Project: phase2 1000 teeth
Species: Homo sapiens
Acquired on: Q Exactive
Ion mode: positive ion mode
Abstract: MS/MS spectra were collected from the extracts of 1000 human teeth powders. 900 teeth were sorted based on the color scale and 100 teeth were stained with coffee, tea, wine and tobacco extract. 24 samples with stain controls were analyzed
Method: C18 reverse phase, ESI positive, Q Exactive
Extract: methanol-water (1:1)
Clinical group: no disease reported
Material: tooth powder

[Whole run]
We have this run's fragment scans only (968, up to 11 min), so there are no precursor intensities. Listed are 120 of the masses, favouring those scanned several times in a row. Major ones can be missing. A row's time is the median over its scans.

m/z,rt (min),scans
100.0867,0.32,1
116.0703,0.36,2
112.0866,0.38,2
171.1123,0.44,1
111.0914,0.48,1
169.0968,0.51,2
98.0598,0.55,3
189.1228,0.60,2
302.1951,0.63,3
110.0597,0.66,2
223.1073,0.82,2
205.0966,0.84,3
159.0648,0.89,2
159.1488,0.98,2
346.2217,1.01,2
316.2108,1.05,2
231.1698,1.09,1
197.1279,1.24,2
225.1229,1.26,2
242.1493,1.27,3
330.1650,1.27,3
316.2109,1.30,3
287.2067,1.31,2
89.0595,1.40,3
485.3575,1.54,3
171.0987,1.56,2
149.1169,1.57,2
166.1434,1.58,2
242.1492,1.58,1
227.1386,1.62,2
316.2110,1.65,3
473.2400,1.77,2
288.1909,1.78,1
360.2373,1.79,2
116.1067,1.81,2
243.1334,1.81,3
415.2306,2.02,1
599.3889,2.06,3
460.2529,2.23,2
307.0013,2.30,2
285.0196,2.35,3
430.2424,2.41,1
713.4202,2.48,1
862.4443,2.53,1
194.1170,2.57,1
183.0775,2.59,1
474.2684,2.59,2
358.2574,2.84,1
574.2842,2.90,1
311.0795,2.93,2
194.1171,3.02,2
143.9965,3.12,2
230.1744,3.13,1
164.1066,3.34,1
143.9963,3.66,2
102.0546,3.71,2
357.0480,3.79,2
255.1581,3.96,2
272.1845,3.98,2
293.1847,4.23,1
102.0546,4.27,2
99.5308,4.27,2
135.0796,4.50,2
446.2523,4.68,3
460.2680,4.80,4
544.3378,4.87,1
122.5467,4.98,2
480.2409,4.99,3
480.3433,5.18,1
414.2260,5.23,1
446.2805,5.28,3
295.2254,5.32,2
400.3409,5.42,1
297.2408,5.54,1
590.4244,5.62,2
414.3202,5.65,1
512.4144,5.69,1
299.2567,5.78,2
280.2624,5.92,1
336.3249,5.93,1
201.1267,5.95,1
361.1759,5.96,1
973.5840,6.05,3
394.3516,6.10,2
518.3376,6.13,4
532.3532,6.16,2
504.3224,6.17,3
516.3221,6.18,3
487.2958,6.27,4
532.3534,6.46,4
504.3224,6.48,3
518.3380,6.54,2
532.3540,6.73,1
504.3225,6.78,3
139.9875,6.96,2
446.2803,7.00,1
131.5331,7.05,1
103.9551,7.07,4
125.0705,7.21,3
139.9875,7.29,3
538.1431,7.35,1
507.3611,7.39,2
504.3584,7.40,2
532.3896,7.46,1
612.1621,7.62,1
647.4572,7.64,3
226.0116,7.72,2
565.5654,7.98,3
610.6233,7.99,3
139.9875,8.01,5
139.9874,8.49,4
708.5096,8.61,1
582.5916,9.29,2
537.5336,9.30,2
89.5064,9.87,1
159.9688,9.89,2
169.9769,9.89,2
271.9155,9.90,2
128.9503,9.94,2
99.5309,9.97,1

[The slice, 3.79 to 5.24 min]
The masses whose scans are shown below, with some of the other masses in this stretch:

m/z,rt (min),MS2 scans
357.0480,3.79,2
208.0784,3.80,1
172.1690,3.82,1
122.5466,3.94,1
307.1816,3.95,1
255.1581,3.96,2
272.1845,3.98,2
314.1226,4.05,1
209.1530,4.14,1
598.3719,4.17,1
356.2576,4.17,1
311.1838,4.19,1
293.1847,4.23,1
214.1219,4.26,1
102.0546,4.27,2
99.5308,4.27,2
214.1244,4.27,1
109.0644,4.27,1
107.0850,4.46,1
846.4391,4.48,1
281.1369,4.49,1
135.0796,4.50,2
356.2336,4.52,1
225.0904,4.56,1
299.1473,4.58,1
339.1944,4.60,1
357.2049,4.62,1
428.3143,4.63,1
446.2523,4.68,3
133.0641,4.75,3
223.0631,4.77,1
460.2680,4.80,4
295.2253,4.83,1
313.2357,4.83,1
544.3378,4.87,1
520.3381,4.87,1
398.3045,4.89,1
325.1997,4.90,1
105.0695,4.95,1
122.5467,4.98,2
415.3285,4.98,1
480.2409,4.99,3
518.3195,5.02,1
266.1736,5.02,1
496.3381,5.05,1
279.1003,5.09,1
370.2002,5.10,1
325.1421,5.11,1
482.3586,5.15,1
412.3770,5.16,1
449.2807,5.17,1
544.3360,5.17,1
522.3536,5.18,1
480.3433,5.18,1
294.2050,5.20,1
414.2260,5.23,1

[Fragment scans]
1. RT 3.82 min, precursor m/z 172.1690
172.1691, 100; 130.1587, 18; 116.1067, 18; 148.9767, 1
Ion C10H22NO+, likely [M+H]+ of C10H21NO; structure open. Estimated probability 0.98. Class: Carboxylic acids and derivatives.
Possible structures for C10H21NO [M+H]+ (probability): N,N-Dibutylacetamide, CCCCN(CCCC)C(C)=O: 0.17; other: 0.83
Peak formulas, by exact mass: 116.1067 = C6H14NO+ (loss of C4H8); 130.1587 = C8H20N+ (loss of C2H2O); 172.1691 = precursor

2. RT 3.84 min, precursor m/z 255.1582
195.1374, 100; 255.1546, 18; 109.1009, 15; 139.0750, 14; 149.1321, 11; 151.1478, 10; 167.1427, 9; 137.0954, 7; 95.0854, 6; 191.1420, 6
Ion formula C14H23O4+; adduct and structure open. Estimated probability 0.99.
Peak formulas, by exact mass: 95.0854 = C7H11+; 109.1009 = C8H13+; 137.0954 = C9H13O+; 139.0750 = C8H11O2+; 149.1321 = C11H17+; 151.1478 = C11H19+; 167.1427 = C11H19O+ (loss of C3H4O3); 191.1420 = C13H19O+ (loss of CH2O2 + H2O); 195.1374 = C12H19O2+ (loss of C2H4O2)

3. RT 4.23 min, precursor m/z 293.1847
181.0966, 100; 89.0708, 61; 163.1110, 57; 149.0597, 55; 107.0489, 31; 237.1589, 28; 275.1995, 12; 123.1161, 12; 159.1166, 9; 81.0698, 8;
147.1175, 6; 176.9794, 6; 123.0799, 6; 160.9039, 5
Ion C16H25N2O3+, likely [M+H]+ of C16H24N2O3; structure open. Estimated probability 0.92. Class: Benzene and substituted derivatives.
Possible structures for C16H24N2O3 [M+H]+ (probability): CCC(=O)NNC(=O)CCc1ccc(O)c(C(C)(C)C)c1 (in silico): 0.19; other: 0.81
Peak formulas, by exact mass: 81.0698 = C6H9+; 89.0708 = C3H9N2O+; 107.0489 = C7H7O+; 123.0799 = C8H11O+; 123.1161 = C9H15+; 149.0597 = C9H9O2+; 159.1166 = C12H15+; 163.1110 = C11H15O+; 181.0966 = C9H13N2O2+; 237.1589 = C13H21N2O2+ (loss of C3H4O)

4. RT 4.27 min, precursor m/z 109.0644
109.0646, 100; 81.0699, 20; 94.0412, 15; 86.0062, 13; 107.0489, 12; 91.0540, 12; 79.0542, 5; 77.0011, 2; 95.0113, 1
Ion C7H9O+, likely [M+H]+ of C7H8O; structure open. Estimated probability 1.00. Class: Phenols.
Possible structures for C7H8O [M+H]+ (probability): O-Cresol, Cc1ccccc1O: 0.33; p-cresol, Cc1ccc(O)cc1: 0.06; Cc1cccc(O)c1: 0.04; other: 0.57
Peak formulas, by exact mass: 79.0542 = C6H7+ (loss of CH2O); 81.0699 = C6H9+ (loss of CO); 91.0540 = C7H7+ (loss of H2O); 94.0412 = C6H6O+•; 109.0646 = precursor

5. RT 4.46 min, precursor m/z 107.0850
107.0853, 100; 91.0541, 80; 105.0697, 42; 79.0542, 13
Ion formula C8H11+; adduct and structure open. Estimated probability 1.00.
Possible structures for C8H12O [M+H-H2O]+ (probability): 2,5-dimethylcyclohexa-2,4-dien-1-ol, CC1=CC=C(C)C(O)C1: 0.07; 1,5-dimethylcyclohexa-2,4-dien-1-ol, CC1=CC=CC(C)(O)C1: 0.06; 1,4-dimethylcyclohexa-2,4-dien-1-ol, CC1=CCC(C)(O)C=C1: 0.05; other: 0.82
Peak formulas, by exact mass: 79.0542 = C6H7+ (loss of C2H4); 91.0541 = C7H7+ (loss of CH4); 107.0853 = precursor

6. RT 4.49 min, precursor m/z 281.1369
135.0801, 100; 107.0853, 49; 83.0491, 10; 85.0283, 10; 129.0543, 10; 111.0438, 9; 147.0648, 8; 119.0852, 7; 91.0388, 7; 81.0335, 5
Ion formula C15H21O5+; adduct and structure open. Estimated probability 0.99.
Possible structures for C15H22O6 [M+H-H2O]+ (probability): Cc1ccc(C2OC(CO)C(O)C(C(O)CO)O2)cc1C: 0.09; Cc1ccc(C2OCC(O)C(C(O)C(O)CO)O2)c(C)c1: 0.05; other: 0.86
Peak formulas, by exact mass: 81.0335 = C5H5O+; 83.0491 = C5H7O+; 85.0283 = C4H5O2+; 91.0388 = C3H7O3+; 107.0853 = C8H11+; 111.0438 = C6H7O2+; 119.0852 = C9H11+; 129.0543 = C6H9O3+; 135.0801 = C9H11O+; 147.0648 = C6H11O4+

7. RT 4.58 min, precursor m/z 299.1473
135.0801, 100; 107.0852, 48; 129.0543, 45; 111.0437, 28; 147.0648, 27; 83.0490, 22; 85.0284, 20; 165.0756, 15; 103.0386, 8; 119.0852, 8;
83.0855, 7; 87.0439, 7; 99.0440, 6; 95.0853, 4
Ion C15H23O6+, likely [M+H]+ of C15H22O6; structure open. Estimated probability 0.98.
Possible structures for C15H22O6 [M+H]+ (probability): Cc1ccc(C2OCC(O)C(C(O)C(O)CO)O2)cc1C: 0.11; Cc1ccc(C2OC(CO)C(O)C(C(O)CO)O2)cc1C: 0.08; Cc1ccc(C2OCC(O)C(C(O)C(O)CO)O2)c(C)c1: 0.06; other: 0.75
Peak formulas, by exact mass: 83.0490 = C5H7O+; 83.0855 = C6H11+; 85.0284 = C4H5O2+; 87.0439 = C4H7O2+; 95.0853 = C7H11+; 99.0440 = C5H7O2+; 103.0386 = C4H7O3+; 107.0852 = C8H11+; 111.0437 = C6H7O2+; 119.0852 = C9H11+; 129.0543 = C6H9O3+; 135.0801 = C9H11O+; 147.0648 = C6H11O4+; 165.0756 = C6H13O5+

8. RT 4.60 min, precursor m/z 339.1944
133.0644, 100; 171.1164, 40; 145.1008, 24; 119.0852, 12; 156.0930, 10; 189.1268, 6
Ion formula C22H27O3+; adduct and structure open. Estimated probability 1.00. Class: Benzene and substituted derivatives.
Peak formulas, by exact mass: 119.0852 = C9H11+; 133.0644 = C9H9O+; 145.1008 = C11H13+; 156.0930 = C12H12+•; 171.1164 = C13H15+; 189.1268 = C13H17O+

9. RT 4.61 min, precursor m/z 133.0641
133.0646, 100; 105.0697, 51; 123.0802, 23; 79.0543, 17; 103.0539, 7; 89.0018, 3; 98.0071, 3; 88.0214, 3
Ion formula C9H9O+; adduct and structure open. Estimated probability 1.00. Class: Benzene and substituted derivatives.
Peak formulas, by exact mass: 79.0543 = C6H7+ (loss of C3H2O); 103.0539 = C8H7+ (loss of CH2O); 105.0697 = C8H9+ (loss of CO); 133.0646 = precursor

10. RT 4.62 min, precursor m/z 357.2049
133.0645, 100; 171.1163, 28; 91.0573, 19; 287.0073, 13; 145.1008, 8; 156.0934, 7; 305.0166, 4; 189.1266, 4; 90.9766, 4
Ion formula C22H29O4+; adduct and structure open. Estimated probability 0.98. Class: Benzene and substituted derivatives.
Peak formulas, by exact mass: 133.0645 = C9H9O+; 145.1008 = C11H13+; 171.1163 = C13H15+; 189.1266 = C13H17O+

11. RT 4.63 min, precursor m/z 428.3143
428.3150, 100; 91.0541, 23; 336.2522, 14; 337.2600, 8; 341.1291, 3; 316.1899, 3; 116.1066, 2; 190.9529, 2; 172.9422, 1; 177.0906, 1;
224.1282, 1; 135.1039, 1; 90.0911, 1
Ion formula C27H42NO3+; adduct and structure open. Estimated probability 1.00.
Peak formulas, by exact mass: 90.0911 = C4H12NO+; 91.0541 = C7H7+; 116.1066 = C6H14NO+; 177.0906 = C11H13O2+; 224.1282 = C12H18NO3+; 316.1899 = C19H26NO3+; 336.2522 = C20H34NO3+ (loss of C7H8); 337.2600 = C20H35NO3+•; 428.3150 = precursor

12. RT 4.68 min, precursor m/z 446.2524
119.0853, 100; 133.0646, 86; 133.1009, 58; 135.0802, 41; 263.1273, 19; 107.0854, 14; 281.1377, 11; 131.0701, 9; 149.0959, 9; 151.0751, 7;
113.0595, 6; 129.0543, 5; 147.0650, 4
Ion C25H36NO6+, likely [M+NH4]+ of C25H32O6; structure open. Estimated probability 0.96.
Possible structures for C25H32O6 [M+NH4]+ (probability): Cc1ccc(C2OC3COC(c4ccc(C(C)C)cc4)OC3C(C(O)CO)O2)cc1C: 0.19; Cc1ccc(C2OCC3OC(c4ccc(C(C)C)cc4)OC(C(O)CO)C3O2)cc1C: 0.10; Cc1ccc(C2OC(C(O)CO)C3OC(c4ccc(C)c(C)c4)OC(C)C3O2)cc1C: 0.05; other: 0.66
Peak formulas, by exact mass: 107.0854 = C8H11+; 113.0595 = C6H9O2+; 119.0853 = C9H11+; 129.0543 = C6H9O3+; 131.0701 = C6H11O3+; 133.0646 = C9H9O+; 133.1009 = C10H13+; 135.0802 = C9H11O+; 147.0650 = C6H11O4+; 149.0959 = C10H13O+; 151.0751 = C9H11O2+; 263.1273 = C15H19O4+; 281.1377 = C15H21O5+

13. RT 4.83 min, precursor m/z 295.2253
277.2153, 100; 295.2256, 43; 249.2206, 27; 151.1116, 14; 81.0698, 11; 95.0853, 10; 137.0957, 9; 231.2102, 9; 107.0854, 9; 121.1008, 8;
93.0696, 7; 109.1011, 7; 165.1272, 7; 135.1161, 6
Ion formula C18H31O3+; adduct and structure open. Estimated probability 1.00.
Peak formulas, by exact mass: 81.0698 = C6H9+; 93.0696 = C7H9+; 95.0853 = C7H11+; 107.0854 = C8H11+; 109.1011 = C8H13+; 121.1008 = C9H13+; 135.1161 = C10H15+; 137.0957 = C9H13O+; 151.1116 = C10H15O+; 165.1272 = C11H17O+; 231.2102 = C17H27+ (loss of CH2O2 + H2O); 249.2206 = C17H29O+ (loss of CH2O2); 277.2153 = C18H29O2+ (loss of H2O); 295.2256 = precursor

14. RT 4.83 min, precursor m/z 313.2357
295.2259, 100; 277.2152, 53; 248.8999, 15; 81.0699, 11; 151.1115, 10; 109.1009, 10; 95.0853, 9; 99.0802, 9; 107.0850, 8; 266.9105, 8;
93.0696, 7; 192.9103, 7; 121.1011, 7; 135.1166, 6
Ion C18H33O4+, likely [M+H]+ of C18H32O4; structure open. Estimated probability 0.78.
Peak formulas, by exact mass: 81.0699 = C6H9+; 93.0696 = C7H9+; 95.0853 = C7H11+; 99.0802 = C6H11O+; 107.0850 = C8H11+; 109.1009 = C8H13+; 121.1011 = C9H13+; 135.1166 = C10H15+; 151.1115 = C10H15O+; 277.2152 = C18H29O2+ (loss of 2 H2O); 295.2259 = C18H31O3+ (loss of H2O)

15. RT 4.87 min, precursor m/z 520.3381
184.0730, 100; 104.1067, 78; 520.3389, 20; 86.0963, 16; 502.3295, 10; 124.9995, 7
Level 3: LPC 18:2 | C26H50NO7P | [M+H]+. The chain is known only by its carbons and double bonds.
Peak formulas, by exact mass: 86.0963 = C5H12N+; 104.1067 = C5H14NO+; 124.9995 = C2H6O4P+; 184.0730 = C5H15NO4P+; 502.3295 = C26H49NO6P+ (loss of H2O); 520.3389 = precursor

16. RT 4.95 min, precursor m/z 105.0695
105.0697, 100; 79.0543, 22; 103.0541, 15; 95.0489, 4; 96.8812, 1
Ion formula C8H9+; adduct and structure open. Estimated probability 1.00.
Peak formulas, by exact mass: 79.0543 = C6H7+ (loss of C2H2); 105.0697 = precursor

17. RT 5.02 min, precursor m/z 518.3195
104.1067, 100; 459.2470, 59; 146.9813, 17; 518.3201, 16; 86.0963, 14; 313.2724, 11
C24H50NO7P, seen as [M+Na]+: LPC 16:0. Compound class: lysophosphatidylcholine.
Peak formulas, by exact mass: 86.0963 = C5H12N+; 104.1067 = C5H14NO+; 146.9813 = C2H5NaO4P+; 313.2724 = C19H37O3+; 459.2470 = C21H41NaO7P+ (loss of C3H9N); 518.3201 = precursor

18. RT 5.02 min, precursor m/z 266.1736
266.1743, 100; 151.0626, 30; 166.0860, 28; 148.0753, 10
Ion C15H24NO3+, likely [M+H]+ of C15H23NO3; structure open. Estimated probability 1.00. Class: Benzene and substituted derivatives.
Possible structures for C15H23NO3 [M+H]+ (probability): 2-butoxyethyl 4-(dimethylamino)benzoate, CCCCOCCOC(=O)c1ccc(N(C)C)cc1: 0.46; 6-hydroxyhexyl 4-(dimethylamino)benzoate, CN(C)c1ccc(C(=O)OCCCCCCO)cc1: 0.23; other: 0.31
Peak formulas, by exact mass: 148.0753 = C9H10NO+; 151.0626 = C8H9NO2+•; 166.0860 = C9H12NO2+; 266.1743 = precursor

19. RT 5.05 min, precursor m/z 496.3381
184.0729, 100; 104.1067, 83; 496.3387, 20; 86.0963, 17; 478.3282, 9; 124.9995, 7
Elutes with scan 17, and the two masses fit one molecule, C24H50NO7P, as [M+Na]+ there and [M+H]+ here. Lipid: LPC 16:0 (C24H50NO7P, [M+H]+). Branching and the place of the chain on the backbone are not determined.
Peak formulas, by exact mass: 86.0963 = C5H12N+; 104.1067 = C5H14NO+; 124.9995 = C2H6O4P+; 184.0729 = C5H15NO4P+; 478.3282 = C24H49NO6P+ (loss of H2O); 496.3387 = precursor

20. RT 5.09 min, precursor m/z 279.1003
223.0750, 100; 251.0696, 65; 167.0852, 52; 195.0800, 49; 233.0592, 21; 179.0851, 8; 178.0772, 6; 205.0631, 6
Ion C18H15O3+, likely [M+H]+ of C18H14O3; structure open. Estimated probability 0.95.
Possible structures for C18H14O3 [M+H]+ (probability): 2-ethoxy-3-phenylnaphthalene-1,4-dione, CCOC1=C(c2ccccc2)C(=O)c2ccccc2C1=O: 0.34; 2-ethoxy-6-phenylnaphthalene-1,4-dione, CCOC1=CC(=O)c2cc(-c3ccccc3)ccc2C1=O: 0.12; 2-(4-ethoxyphenyl)naphthalene-1,4-dione, CCOc1ccc(C2=CC(=O)c3ccccc3C2=O)cc1: 0.05; 2-ethoxy-5-phenylnaphthalene-1,4-dione, CCOC1=CC(=O)c2c(cccc2-c2ccccc2)C1=O: 0.03; other: 0.46
Peak formulas, by exact mass: 167.0852 = C13H11+; 179.0851 = C14H11+; 195.0800 = C14H11O+ (loss of C4H4O2); 223.0750 = C15H11O2+ (loss of C3H4O); 233.0592 = C16H9O2+ (loss of C2H6O); 251.0696 = C16H11O3+ (loss of C2H4)

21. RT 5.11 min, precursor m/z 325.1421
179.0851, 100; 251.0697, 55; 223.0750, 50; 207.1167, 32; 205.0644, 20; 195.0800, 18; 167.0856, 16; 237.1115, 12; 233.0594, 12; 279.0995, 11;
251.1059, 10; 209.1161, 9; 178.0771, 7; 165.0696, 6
Ion formula C20H21O4+; adduct and structure open. Estimated probability 1.00.
Peak formulas, by exact mass: 165.0696 = C13H9+; 167.0856 = C13H11+; 179.0851 = C14H11+; 195.0800 = C14H11O+; 205.0644 = C15H9O+; 207.1167 = C16H15+; 209.1161 = C12H17O3+; 223.0750 = C15H11O2+; 237.1115 = C13H17O4+ (loss of C7H4); 251.0697 = C16H11O3+ (loss of C4H10O); 251.1059 = C17H15O2+ (loss of C3H6O2); 279.0995 = C18H15O3+ (loss of C2H6O)

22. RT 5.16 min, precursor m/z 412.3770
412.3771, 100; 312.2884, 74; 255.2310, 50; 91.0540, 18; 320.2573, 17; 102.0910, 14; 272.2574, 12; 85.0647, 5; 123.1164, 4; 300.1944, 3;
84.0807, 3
Ion C25H50NO3+, likely [M+H]+ of C25H49NO3; structure open. Estimated probability 0.89. Class: Fatty Acyls.
Possible structures for C25H49NO3 [M+H]+ (probability): CCCCCCCCCCCCCC(=O)OCCN1C(C)(C)CC(O)CC1(C)C (in silico): 0.18; other: 0.82
Peak formulas, by exact mass: 84.0807 = C5H10N+; 85.0647 = C5H9O+; 91.0540 = C7H7+; 102.0910 = C5H12NO+; 123.1164 = C9H15+; 255.2310 = C16H31O2+; 272.2574 = C16H34NO2+; 312.2884 = C19H38NO2+; 412.3771 = precursor

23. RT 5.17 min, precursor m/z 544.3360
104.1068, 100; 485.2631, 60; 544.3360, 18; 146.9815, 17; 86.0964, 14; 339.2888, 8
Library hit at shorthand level: LPC 18:1 | C26H52NO7P | [M+Na]+. Compound class: lysophosphatidylcholine.
Peak formulas, by exact mass: 86.0964 = C5H12N+; 104.1068 = C5H14NO+; 146.9815 = C2H5NaO4P+; 339.2888 = C21H39O3+; 485.2631 = C23H43NaO7P+ (loss of C3H9N); 544.3360 = precursor

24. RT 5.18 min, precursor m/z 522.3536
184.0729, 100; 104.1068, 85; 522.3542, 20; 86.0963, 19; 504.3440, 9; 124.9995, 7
Appears at about the same time as scan 23, and the two masses fit one molecule, C26H52NO7P, as [M+Na]+ there and [M+H]+ here. LPC 18:1, C26H52NO7P, [M+H]+; lysophosphatidylcholine by its class-specific fragments. Double-bond position and branching are not determined.
Peak formulas, by exact mass: 86.0963 = C5H12N+; 104.1068 = C5H14NO+; 124.9995 = C2H6O4P+; 184.0729 = C5H15NO4P+; 504.3440 = C26H51NO6P+ (loss of H2O); 522.3542 = precursor

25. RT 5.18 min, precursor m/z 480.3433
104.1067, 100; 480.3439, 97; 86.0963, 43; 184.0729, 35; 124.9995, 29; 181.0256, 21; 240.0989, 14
Ion formula C24H51NO6P+; adduct and structure open. Estimated probability 1.00. Class: Glycerophospholipids.
Peak formulas, by exact mass: 86.0963 = C5H12N+; 104.1067 = C5H14NO+; 124.9995 = C2H6O4P+; 181.0256 = C5H10O5P+; 184.0729 = C5H15NO4P+; 240.0989 = C8H19NO5P+; 480.3439 = precursor

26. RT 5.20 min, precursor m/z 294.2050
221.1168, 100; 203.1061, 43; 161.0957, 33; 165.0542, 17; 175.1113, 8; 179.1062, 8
Ion formula C17H28NO3+; adduct and structure open. Estimated probability 1.00. Class: Benzene and substituted derivatives.
Peak formulas, by exact mass: 161.0957 = C11H13O+; 165.0542 = C9H9O3+; 175.1113 = C12H15O+; 179.1062 = C11H15O2+; 221.1168 = C13H17O3+ (loss of C4H11N)

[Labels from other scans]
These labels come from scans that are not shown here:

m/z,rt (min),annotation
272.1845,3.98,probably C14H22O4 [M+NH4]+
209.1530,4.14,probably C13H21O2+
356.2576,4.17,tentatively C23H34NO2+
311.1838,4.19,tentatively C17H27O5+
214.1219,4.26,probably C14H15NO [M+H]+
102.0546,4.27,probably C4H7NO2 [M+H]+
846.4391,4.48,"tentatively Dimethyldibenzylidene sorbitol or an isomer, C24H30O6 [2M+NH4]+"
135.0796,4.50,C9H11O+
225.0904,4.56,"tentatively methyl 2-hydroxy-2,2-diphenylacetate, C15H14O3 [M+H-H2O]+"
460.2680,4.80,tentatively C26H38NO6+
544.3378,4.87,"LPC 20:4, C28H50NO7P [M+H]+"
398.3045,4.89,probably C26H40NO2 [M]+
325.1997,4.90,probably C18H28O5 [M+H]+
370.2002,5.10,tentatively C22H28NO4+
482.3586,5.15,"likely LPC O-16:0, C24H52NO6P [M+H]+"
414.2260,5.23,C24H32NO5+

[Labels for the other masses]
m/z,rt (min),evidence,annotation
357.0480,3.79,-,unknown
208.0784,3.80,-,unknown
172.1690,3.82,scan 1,probably C10H21NO [M+H]+
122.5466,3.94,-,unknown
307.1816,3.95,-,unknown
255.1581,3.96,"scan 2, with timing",probably [M+H]+ of the molecule that gives 272.1845 (C14H22O4)
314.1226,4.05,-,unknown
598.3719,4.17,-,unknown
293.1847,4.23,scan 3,probably C16H24N2O3 [M+H]+
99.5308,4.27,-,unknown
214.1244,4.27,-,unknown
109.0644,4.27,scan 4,probably C7H8O [M+H]+
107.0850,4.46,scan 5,C8H11+
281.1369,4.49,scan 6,C15H21O5+
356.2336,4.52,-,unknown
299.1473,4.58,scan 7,probably C15H22O6 [M+H]+
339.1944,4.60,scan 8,C22H27O3+
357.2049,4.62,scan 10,C22H29O4+
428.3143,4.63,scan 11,C27H42NO3+
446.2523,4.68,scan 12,probably C25H32O6 [M+NH4]+
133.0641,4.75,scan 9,C9H9O+
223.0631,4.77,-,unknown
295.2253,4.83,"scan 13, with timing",probably [M+H-H2O]+ of the molecule that gives 313.2357 (C18H32O4)
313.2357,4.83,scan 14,probably C18H32O4 [M+H]+
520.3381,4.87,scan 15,"LPC 18:2, C26H50NO7P [M+H]+"
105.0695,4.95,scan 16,C8H9+
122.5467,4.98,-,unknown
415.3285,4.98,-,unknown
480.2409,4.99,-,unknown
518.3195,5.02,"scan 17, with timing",probably [M+Na]+ of the molecule that gives 496.3381 (LPC 16:0)
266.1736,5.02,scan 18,probably C15H23NO3 [M+H]+
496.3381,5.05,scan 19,"LPC 16:0, C24H50NO7P [M+H]+"
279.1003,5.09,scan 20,probably C18H14O3 [M+H]+
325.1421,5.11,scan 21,C20H21O4+
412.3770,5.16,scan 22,probably C25H49NO3 [M+H]+
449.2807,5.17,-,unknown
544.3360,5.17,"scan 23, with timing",probably [M+Na]+ of the molecule that gives 522.3536 (LPC 18:1)
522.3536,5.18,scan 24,"LPC 18:1, C26H52NO7P [M+H]+"
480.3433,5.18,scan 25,C24H51NO6P+
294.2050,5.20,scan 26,C17H28NO3+

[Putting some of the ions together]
- At 3.98 min, 2 masses probably come from one molecule, C14H22O4: 272.1845 [M+NH4]+ and 255.1581 [M+H]+.
- At 4.83 min, 2 masses probably come from one molecule, C18H32O4: 313.2357 [M+H]+ and 295.2253 [M+H-H2O]+.
- At 5.05 min, 2 masses probably come from one molecule, LPC 16:0 (C24H50NO7P): 496.3381 [M+H]+ and 518.3195 [M+Na]+.
- At 5.18 min, 2 masses probably come from one molecule, LPC 18:1 (C26H52NO7P): 522.3536 [M+H]+ and 544.3360 [M+Na]+.